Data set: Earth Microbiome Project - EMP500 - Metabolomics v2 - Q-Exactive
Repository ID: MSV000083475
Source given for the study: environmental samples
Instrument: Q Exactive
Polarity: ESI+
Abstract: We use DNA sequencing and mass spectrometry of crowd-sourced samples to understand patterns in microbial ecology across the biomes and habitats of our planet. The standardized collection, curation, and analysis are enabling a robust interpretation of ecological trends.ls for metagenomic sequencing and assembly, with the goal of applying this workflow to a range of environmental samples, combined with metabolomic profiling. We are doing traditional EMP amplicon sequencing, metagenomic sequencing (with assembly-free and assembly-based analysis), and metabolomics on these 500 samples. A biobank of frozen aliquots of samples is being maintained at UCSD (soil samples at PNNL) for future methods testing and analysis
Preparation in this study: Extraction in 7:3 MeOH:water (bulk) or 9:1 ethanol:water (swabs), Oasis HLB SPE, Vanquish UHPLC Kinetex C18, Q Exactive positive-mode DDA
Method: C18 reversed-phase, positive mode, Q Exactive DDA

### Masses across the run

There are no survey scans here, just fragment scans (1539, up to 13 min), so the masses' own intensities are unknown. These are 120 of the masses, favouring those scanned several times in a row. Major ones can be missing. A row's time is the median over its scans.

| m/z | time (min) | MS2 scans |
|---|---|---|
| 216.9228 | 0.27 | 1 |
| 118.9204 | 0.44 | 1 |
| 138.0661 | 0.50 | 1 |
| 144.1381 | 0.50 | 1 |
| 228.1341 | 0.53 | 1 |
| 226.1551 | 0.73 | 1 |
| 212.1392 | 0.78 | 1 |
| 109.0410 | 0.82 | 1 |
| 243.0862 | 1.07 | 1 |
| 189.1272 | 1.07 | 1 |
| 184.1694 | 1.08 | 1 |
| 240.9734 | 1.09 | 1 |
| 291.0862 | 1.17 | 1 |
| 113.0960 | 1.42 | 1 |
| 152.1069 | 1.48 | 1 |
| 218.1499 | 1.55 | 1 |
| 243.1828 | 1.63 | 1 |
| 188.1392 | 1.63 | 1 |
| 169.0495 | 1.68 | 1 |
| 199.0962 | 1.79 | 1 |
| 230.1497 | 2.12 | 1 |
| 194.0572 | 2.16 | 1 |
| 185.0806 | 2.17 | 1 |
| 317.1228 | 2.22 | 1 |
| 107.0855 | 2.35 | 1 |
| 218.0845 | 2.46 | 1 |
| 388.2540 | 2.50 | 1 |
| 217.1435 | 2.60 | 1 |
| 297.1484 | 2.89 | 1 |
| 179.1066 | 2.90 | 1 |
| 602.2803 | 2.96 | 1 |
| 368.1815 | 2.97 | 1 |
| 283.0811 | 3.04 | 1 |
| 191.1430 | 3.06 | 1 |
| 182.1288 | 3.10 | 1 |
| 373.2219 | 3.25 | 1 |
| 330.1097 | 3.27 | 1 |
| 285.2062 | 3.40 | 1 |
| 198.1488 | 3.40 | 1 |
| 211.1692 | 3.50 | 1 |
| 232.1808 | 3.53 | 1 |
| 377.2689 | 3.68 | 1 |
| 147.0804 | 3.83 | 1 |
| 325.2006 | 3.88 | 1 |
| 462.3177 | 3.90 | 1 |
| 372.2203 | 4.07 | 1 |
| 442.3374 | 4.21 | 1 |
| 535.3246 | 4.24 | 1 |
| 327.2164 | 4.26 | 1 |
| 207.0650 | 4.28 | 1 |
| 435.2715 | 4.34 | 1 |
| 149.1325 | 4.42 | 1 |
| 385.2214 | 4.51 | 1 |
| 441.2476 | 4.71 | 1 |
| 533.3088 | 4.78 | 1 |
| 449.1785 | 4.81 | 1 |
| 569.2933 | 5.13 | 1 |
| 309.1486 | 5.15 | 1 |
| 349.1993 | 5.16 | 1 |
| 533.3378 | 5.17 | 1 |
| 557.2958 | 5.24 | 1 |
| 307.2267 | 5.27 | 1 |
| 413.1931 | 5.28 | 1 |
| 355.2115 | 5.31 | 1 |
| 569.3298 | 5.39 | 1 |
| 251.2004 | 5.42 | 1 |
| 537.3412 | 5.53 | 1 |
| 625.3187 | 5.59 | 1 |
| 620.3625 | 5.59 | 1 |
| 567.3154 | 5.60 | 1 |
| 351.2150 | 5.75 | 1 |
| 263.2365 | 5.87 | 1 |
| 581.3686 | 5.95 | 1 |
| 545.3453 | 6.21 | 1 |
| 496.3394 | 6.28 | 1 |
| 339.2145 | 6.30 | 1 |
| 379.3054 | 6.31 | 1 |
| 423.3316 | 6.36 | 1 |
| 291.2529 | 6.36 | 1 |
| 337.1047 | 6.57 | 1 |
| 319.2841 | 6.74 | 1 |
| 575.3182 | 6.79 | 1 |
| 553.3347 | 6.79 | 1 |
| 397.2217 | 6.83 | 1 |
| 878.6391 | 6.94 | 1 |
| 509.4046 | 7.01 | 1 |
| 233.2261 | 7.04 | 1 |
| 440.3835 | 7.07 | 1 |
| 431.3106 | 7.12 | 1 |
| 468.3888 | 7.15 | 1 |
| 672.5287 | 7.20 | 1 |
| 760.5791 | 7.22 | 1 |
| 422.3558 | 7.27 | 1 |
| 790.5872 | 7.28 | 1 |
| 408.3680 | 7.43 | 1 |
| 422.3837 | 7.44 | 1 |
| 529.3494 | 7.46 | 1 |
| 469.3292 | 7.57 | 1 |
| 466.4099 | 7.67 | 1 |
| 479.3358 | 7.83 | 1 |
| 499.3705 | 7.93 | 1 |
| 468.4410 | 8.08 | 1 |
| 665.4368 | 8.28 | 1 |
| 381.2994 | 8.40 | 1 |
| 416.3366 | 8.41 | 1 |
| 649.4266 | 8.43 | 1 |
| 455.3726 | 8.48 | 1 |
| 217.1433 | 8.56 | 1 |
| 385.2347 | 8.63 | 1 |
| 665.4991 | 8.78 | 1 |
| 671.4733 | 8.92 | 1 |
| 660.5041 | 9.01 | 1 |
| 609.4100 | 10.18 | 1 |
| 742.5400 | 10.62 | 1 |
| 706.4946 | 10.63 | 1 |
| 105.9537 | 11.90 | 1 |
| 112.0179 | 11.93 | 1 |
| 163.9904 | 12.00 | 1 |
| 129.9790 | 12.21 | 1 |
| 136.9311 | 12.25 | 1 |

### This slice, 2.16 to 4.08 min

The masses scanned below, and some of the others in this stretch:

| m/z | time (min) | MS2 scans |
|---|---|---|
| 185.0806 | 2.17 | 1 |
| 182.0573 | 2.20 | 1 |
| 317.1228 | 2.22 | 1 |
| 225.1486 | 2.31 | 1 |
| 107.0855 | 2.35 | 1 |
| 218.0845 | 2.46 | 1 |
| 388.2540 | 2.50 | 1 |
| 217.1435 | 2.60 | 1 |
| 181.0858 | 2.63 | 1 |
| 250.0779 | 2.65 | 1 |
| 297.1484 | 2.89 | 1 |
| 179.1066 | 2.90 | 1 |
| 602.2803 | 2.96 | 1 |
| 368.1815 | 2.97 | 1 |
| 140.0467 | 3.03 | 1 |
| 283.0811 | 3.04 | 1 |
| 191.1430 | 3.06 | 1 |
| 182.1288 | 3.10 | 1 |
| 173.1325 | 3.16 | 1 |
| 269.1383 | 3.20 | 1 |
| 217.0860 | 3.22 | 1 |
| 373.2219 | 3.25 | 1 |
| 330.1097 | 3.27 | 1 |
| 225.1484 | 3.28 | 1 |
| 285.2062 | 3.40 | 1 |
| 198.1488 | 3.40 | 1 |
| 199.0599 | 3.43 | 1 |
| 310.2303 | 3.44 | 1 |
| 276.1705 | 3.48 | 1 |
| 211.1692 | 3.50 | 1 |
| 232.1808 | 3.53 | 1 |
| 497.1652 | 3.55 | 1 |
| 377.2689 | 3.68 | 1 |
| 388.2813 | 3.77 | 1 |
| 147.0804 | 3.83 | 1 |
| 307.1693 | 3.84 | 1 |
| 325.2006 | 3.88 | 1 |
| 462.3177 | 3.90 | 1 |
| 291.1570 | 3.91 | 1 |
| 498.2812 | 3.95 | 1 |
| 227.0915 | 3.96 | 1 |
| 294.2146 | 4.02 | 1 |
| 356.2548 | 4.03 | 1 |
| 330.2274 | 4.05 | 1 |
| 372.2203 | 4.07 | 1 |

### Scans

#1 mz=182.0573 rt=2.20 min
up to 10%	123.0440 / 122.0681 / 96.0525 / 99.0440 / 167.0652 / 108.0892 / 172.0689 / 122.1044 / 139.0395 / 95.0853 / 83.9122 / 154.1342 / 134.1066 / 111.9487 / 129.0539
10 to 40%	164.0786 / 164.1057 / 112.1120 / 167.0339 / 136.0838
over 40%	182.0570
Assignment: Tentative composition C10H9NNaO+. This ion alone may not settle the call.

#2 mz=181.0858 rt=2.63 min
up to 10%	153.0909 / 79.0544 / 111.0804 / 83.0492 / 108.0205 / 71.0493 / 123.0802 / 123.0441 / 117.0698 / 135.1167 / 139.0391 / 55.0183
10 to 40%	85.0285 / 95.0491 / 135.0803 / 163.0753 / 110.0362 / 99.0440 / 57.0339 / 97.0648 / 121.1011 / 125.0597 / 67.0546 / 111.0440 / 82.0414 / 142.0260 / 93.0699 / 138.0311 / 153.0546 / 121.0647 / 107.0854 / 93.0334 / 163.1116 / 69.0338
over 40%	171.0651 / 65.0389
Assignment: Ion formula C10H13O3+; adduct and structure open.
Peak assignments: 163.0753 C10H11O2+ | 153.0909 C9H13O2+ | 153.0546 C8H9O3+ | 139.0391 C7H7O3+ | 138.0311 C7H6O3+• | 135.0803 C9H11O+ | 125.0597 C7H9O2+ | 123.0802 C8H11O+ | 123.0441 C7H7O2+ | 121.0647 C8H9O+ | 117.0698 C9H9+ | 111.0804 C7H11O+ | 111.0440 C6H7O2+ | 110.0362 C6H6O2+• | 107.0854 C8H11+ | 99.0440 C5H7O2+ | 97.0648 C6H9O+ | 95.0491 C6H7O+ | 93.0699 C7H9+ | 93.0334 C6H5O+ | 85.0285 C4H5O2+ | 83.0492 C5H7O+ | 79.0544 C6H7+ | 71.0493 C4H7O+ | 69.0338 C4H5O+ | 67.0546 C5H7+ | 65.0389 C5H5+ | 57.0339 C3H5O+ | 55.0183 C3H3O+

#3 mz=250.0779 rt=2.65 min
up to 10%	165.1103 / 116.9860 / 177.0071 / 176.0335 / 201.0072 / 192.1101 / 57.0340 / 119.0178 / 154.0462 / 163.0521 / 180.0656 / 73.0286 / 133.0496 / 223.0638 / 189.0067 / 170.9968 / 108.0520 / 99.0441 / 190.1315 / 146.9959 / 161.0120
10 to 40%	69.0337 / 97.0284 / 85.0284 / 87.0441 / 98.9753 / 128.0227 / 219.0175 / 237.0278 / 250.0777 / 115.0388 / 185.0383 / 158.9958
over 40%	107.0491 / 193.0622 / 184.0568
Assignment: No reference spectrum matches. No formula scored well. Fragments with one fitting formula: 133.0496 C5H9O4+, 115.0388 C5H7O3+, 97.0284 C5H5O2+, 87.0441 C4H7O2+, 85.0284 C4H5O2+.

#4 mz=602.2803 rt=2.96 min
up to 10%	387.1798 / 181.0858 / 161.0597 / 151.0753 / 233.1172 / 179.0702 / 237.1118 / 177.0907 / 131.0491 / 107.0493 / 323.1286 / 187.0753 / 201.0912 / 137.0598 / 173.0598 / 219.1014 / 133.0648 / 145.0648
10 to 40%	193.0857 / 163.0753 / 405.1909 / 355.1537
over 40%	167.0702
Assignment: [M+NH4]+ of C28H40O13; a weak lead is COc1cc(CC(CO)C(COC2OC(CO)C(O)C(O)C2O)Cc2cc(OC)c(O)c(OC)c2)cc(OC)c1O or something close to it. Likely class: Lignan glycosides.
Chance of each structure for C28H40O13 [M+NH4]+: COc1cc(CC(CO)C(COC2OC(CO)C(O)C(O)C2O)Cc2cc(OC)c(O)c(OC)c2)cc(OC)c1O 0.23 | COCC(Cc1cc(OC)c(O)c(OC)c1)C(COC1OC(CO)C(O)C(O)C1O)Cc1cc(O)c(O)c(OC)c1 0.04 | COc1cc(CC(CO)C(CO)Cc2cc(OC)c(OC3OC(CO)C(O)C(O)C3O)c(OC)c2)cc(OC)c1O 0.03 | none of these 0.70
Peak assignments: 405.1909 C22H29O7+ | 237.1118 C13H17O4+ | 233.1172 C14H17O3+ | 193.0857 C11H13O3+ | 181.0858 C10H13O3+ | 179.0702 C10H11O3+ | 177.0907 C11H13O2+ | 167.0702 C9H11O3+ | 163.0753 C10H11O2+ | 161.0597 C10H9O2+ | 151.0753 C9H11O2+

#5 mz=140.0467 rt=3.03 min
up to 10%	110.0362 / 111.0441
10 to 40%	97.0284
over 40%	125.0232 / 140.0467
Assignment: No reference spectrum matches. Tentative formulas, best first: C3H11NO3P+, score 0.27. Fragments with one fitting formula: 125.0232 C6H5O3+, 97.0284 C5H5O2+.

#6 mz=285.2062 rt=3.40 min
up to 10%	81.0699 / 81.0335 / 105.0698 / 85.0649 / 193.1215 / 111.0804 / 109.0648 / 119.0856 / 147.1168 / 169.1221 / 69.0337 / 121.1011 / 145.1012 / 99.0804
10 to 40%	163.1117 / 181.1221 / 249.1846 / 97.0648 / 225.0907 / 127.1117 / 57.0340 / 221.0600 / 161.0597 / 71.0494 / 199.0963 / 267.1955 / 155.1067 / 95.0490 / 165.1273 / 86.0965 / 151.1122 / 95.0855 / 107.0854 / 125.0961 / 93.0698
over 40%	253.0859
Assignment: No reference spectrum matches. No formula scored well. Precursor loses H2O to 267.1955, 2 H2O to 249.1846. Fragments with one fitting formula: 169.1221 C10H17O2+, 165.1273 C11H17O+, 155.1067 C9H15O2+, 151.1122 C10H15O+, 127.1117 C8H15O+, 125.0961 C8H13O+, 121.1011 C9H13+, 111.0804 C7H11O+, 109.0648 C7H9O+, 107.0854 C8H11+, 99.0804 C6H11O+, 97.0648 C6H9O+, 95.0855 C7H11+, 95.0490 C6H7O+, 93.0698 C7H9+, 86.0965 C5H12N+, 85.0649 C5H9O+, 81.0699 C6H9+, 81.0335 C5H5O+, 71.0494 C4H7O+, 69.0337 C4H5O+, 57.0340 C3H5O+.

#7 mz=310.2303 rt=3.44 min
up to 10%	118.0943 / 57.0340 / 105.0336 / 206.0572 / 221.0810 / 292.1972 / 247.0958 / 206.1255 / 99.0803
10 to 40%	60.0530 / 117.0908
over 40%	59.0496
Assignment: Tentative composition C15H33O6+. The selected precursor is its M+1 isotope peak.

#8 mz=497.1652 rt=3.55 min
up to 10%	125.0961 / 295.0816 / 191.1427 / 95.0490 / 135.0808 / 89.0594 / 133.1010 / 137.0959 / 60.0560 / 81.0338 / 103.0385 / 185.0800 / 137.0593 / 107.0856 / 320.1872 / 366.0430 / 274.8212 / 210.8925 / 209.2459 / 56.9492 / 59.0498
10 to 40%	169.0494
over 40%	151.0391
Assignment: [M+H]+ of C23H28O12; a weak lead is COc1cc(C(=O)OCC2OC(Oc3cc(OC)c(OC)c(OC)c3)C(O)C(O)C2O)ccc1O or something close to it.
Peak assignments: 295.0816 C14H15O7+ | 191.1427 C13H19O+ | 185.0800 C9H13O4+ | 169.0494 C8H9O4+ | 151.0391 C8H7O3+ | 137.0959 C9H13O+ | 137.0593 C8H9O2+ | 135.0808 C9H11O+ | 133.1010 C10H13+ | 125.0961 C8H13O+ | 107.0856 C8H11+ | 103.0385 C4H7O3+ | 95.0490 C6H7O+ | 89.0594 C4H9O2+ | 81.0338 C5H5O+

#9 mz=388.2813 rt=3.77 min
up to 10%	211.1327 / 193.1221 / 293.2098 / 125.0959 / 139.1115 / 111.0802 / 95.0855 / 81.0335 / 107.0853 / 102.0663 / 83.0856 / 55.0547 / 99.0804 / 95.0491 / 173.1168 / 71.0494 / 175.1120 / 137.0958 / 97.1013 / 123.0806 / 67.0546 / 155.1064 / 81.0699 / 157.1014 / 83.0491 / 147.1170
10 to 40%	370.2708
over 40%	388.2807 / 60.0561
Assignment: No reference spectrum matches. Tentative formulas, best first: C19H38N3O5+, score 0.62. The first would be C19H37N3O5 as [M+H]+. If C19H38N3O5+: fragment formulas: 370.2708 C19H36N3O4+, 211.1327 C12H19O3+, 193.1221 C12H17O2+, 139.1115 C9H15O+, 125.0959 C8H13O+, 111.0802 C7H11O+. Precursor loses H2O to 370.2708.

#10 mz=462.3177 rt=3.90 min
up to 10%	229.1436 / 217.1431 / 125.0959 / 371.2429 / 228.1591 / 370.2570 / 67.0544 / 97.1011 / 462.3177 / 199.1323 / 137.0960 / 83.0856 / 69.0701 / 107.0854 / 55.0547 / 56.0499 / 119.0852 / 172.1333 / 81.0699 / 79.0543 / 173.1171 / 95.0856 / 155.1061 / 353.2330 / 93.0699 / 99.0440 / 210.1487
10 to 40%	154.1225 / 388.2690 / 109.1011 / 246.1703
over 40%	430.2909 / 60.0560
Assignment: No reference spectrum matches. Tentative formulas, best first: C22H44N3O7+, score 0.38. Precursor loses CH4O to 430.2909. Fragments with one fitting formula: 154.1225 C9H16NO+, 125.0959 C8H13O+, 109.1011 C8H13+, 97.1011 C7H13+, 67.0544 C5H7+.

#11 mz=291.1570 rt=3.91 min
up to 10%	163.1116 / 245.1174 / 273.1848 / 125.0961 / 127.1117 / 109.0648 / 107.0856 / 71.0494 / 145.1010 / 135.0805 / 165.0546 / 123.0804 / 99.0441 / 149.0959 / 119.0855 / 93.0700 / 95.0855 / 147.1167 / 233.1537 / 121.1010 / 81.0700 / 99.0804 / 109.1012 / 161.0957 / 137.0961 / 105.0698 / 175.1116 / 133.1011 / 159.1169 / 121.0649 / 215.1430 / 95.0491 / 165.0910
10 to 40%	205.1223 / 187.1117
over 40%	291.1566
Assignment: Tentative composition C15H24NaO4+.
Peak assignments: 291.1566 C15H24NaO4+ (precursor) | 233.1537 C15H21O2+ | 215.1430 C15H19O+ | 205.1223 C13H17O2+ | 187.1117 C13H15O+ | 175.1116 C12H15O+ | 165.0910 C10H13O2+ | 165.0546 C9H9O3+ | 163.1116 C11H15O+ | 161.0957 C11H13O+ | 159.1169 C12H15+ | 149.0959 C10H13O+ | 147.1167 C11H15+ | 145.1010 C11H13+ | 137.0961 C9H13O+ | 135.0805 C9H11O+ | 133.1011 C10H13+ | 127.1117 C8H15O+ | 125.0961 C8H13O+ | 123.0804 C8H11O+ | 121.1010 C9H13+ | 121.0649 C8H9O+ | 119.0855 C9H11+ | 109.1012 C8H13+ | 109.0648 C7H9O+ | 107.0856 C8H11+ | 105.0698 C8H9+ | 99.0804 C6H11O+ | 99.0441 C5H7O2+ | 95.0855 C7H11+ | 95.0491 C6H7O+ | 93.0700 C7H9+ | 81.0700 C6H9+ | 71.0494 C4H7O+

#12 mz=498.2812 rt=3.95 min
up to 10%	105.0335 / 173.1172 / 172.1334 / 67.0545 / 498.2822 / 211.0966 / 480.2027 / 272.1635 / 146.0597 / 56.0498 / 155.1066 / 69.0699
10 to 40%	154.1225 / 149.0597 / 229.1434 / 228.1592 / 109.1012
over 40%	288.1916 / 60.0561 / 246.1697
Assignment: Tentative composition C24H40N3O8+.
Peak assignments: 498.2822 C24H40N3O8+ (precursor) | 288.1916 C13H26N3O4+ | 246.1697 C12H24NO4+ | 229.1434 C12H21O4+ | 228.1592 C12H22NO3+ | 173.1172 C9H17O3+ | 172.1334 C9H18NO2+ | 154.1225 C9H16NO+ | 149.0597 C9H9O2+ | 109.1012 C8H13+ | 105.0335 C7H5O+

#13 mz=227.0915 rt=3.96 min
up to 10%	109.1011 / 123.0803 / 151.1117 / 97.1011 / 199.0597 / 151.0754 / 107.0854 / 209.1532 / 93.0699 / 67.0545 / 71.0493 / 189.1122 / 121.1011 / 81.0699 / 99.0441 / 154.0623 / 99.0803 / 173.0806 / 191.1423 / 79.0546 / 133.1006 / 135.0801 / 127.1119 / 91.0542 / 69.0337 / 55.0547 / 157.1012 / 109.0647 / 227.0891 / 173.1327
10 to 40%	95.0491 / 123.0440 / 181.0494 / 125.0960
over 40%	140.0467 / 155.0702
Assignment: Ion C11H15O5+, likely [M+H]+ of C11H14O5; structure open.
Chance of each structure for C11H14O5 [M+H]+: ethyl 4-hydroxy-3,5-dimethoxybenzoate, CCOC(=O)c1cc(OC)c(O)c(OC)c1 0.41 | COc1cc(C(=O)CCO)cc(OC)c1O 0.03 | none of these 0.56
Peak assignments: 227.0891 C11H15O5+ (precursor) | 199.0597 C9H11O5+ | 181.0494 C9H9O4+ | 155.0702 C8H11O3+ | 151.0754 C9H11O2+ | 140.0467 C7H8O3+• | 125.0960 C8H13O+ | 123.0803 C8H11O+ | 123.0440 C7H7O2+ | 109.1011 C8H13+ | 107.0854 C8H11+ | 97.1011 C7H13+ | 95.0491 C6H7O+

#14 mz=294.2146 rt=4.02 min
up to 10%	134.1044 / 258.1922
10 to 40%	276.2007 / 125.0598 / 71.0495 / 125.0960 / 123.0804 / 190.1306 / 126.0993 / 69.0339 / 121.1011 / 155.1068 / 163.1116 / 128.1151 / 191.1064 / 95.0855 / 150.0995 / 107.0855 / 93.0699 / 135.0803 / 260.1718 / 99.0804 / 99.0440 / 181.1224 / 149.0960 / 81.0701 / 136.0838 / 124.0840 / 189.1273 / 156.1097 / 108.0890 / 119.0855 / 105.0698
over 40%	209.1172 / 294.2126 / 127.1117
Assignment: Tentative composition C18H29O3+. The selected precursor is its M+1 isotope peak.

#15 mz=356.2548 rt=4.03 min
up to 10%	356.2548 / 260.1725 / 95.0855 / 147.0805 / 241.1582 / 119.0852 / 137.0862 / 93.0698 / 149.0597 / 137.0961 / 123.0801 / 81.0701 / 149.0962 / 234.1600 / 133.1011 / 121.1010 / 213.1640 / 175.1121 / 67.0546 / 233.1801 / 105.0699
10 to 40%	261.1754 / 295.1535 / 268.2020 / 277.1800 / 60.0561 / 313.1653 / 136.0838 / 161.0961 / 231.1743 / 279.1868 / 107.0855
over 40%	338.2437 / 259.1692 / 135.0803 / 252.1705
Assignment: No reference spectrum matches. Tentative formulas, best first: C18H34N3O4+, score 0.81. The first would be C18H33N3O4 as [M+H]+. If C18H34N3O4+: peaks explained: 338.2437 C18H32N3O3+, 277.1800 C17H25O3+, 268.2020 C14H26N3O2+, 259.1692 C17H23O2+, 252.1705 C13H22N3O2+, 241.1582 C17H21O+, 231.1743 C16H23O+, 213.1640 C16H21+, 161.0961 C11H13O+, 149.0962 C10H13O+, 149.0597 C9H9O2+, 147.0805 C10H11O+, 137.0961 C9H13O+, 135.0803 C9H11O+, 133.1011 C10H13+, 123.0801 C8H11O+, 121.1010 C9H13+, 119.0852 C9H11+, 107.0855 C8H11+, 95.0855 C7H11+, 93.0698 C7H9+, 81.0701 C6H9+. Precursor loses H2O to 338.2437.

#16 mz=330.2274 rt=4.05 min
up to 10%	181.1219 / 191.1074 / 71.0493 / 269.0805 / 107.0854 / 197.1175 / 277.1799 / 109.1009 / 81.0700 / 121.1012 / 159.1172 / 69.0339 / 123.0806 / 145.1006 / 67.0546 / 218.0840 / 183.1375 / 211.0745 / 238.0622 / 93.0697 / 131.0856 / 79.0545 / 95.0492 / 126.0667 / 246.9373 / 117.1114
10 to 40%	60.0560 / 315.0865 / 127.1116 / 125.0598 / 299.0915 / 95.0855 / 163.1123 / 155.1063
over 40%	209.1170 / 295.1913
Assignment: Ion C17H32NO5+, likely [M+NH4]+ of C17H28O5; structure open.
Peak assignments: 295.1913 C17H27O4+ | 277.1799 C17H25O3+ | 197.1175 C11H17O3+ | 183.1375 C11H19O2+ | 181.1219 C11H17O2+ | 163.1123 C11H15O+ | 159.1172 C12H15+ | 155.1063 C9H15O2+ | 145.1006 C11H13+ | 131.0856 C10H11+ | 127.1116 C8H15O+ | 125.0598 C7H9O2+ | 123.0806 C8H11O+ | 121.1012 C9H13+ | 109.1009 C8H13+ | 107.0854 C8H11+ | 95.0855 C7H11+ | 95.0492 C6H7O+ | 93.0697 C7H9+ | 81.0700 C6H9+ | 79.0545 C6H7+ | 71.0493 C4H7O+ | 69.0339 C4H5O+ | 67.0546 C5H7+

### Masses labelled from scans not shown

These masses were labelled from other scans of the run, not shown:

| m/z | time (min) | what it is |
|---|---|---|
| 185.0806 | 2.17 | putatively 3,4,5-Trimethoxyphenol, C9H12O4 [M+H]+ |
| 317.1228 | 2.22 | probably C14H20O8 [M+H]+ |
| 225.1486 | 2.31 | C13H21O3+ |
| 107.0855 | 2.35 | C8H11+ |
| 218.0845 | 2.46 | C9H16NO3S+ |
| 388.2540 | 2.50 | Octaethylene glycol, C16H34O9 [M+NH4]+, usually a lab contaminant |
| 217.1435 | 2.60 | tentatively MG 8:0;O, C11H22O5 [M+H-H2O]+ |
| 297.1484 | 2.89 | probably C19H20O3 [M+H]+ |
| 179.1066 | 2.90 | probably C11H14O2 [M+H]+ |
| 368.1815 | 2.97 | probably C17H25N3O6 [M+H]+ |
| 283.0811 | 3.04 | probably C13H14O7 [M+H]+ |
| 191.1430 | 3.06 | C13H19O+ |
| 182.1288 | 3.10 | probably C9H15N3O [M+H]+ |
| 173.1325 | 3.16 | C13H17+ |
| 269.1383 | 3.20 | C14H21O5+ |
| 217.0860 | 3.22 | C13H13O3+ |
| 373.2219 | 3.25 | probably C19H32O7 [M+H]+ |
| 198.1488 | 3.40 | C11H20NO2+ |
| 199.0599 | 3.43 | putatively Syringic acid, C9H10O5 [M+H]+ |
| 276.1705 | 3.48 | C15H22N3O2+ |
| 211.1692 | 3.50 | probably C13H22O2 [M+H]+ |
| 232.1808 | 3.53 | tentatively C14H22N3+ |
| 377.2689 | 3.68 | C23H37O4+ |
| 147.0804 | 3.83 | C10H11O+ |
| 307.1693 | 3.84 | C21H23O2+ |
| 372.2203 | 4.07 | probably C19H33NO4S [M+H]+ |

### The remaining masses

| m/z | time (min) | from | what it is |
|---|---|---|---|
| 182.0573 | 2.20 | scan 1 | tentatively C10H9NNaO+ |
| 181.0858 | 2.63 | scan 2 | C10H13O3+ |
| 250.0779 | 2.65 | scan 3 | not assigned |
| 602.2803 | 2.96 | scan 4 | tentatively COc1cc(CC(CO)C(COC2OC(CO)C(O)C(O)C2O)Cc2cc(OC)c(O)c(OC)c2)cc(OC)c1O or an isomer, C28H40O13 [M+NH4]+ |
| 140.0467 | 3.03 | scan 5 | not assigned |
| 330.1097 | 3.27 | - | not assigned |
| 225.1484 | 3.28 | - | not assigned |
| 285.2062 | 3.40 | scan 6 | not assigned |
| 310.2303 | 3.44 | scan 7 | perhaps an isotope peak of C15H33O6+ |
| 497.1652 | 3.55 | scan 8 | tentatively COc1cc(C(=O)OCC2OC(Oc3cc(OC)c(OC)c(OC)c3)C(O)C(O)C2O)ccc1O or an isomer, C23H28O12 [M+H]+ |
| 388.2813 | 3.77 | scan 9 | not assigned |
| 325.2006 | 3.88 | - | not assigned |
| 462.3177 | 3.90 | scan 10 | not assigned |
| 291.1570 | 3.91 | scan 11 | tentatively C15H24NaO4+ |
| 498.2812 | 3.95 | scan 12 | tentatively C24H40N3O8+ |
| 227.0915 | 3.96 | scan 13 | probably C11H14O5 [M+H]+ |
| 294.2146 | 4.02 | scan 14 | perhaps an isotope peak of C18H29O3+ |
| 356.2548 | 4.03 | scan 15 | not assigned |
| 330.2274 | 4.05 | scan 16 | probably C17H28O5 [M+NH4]+ |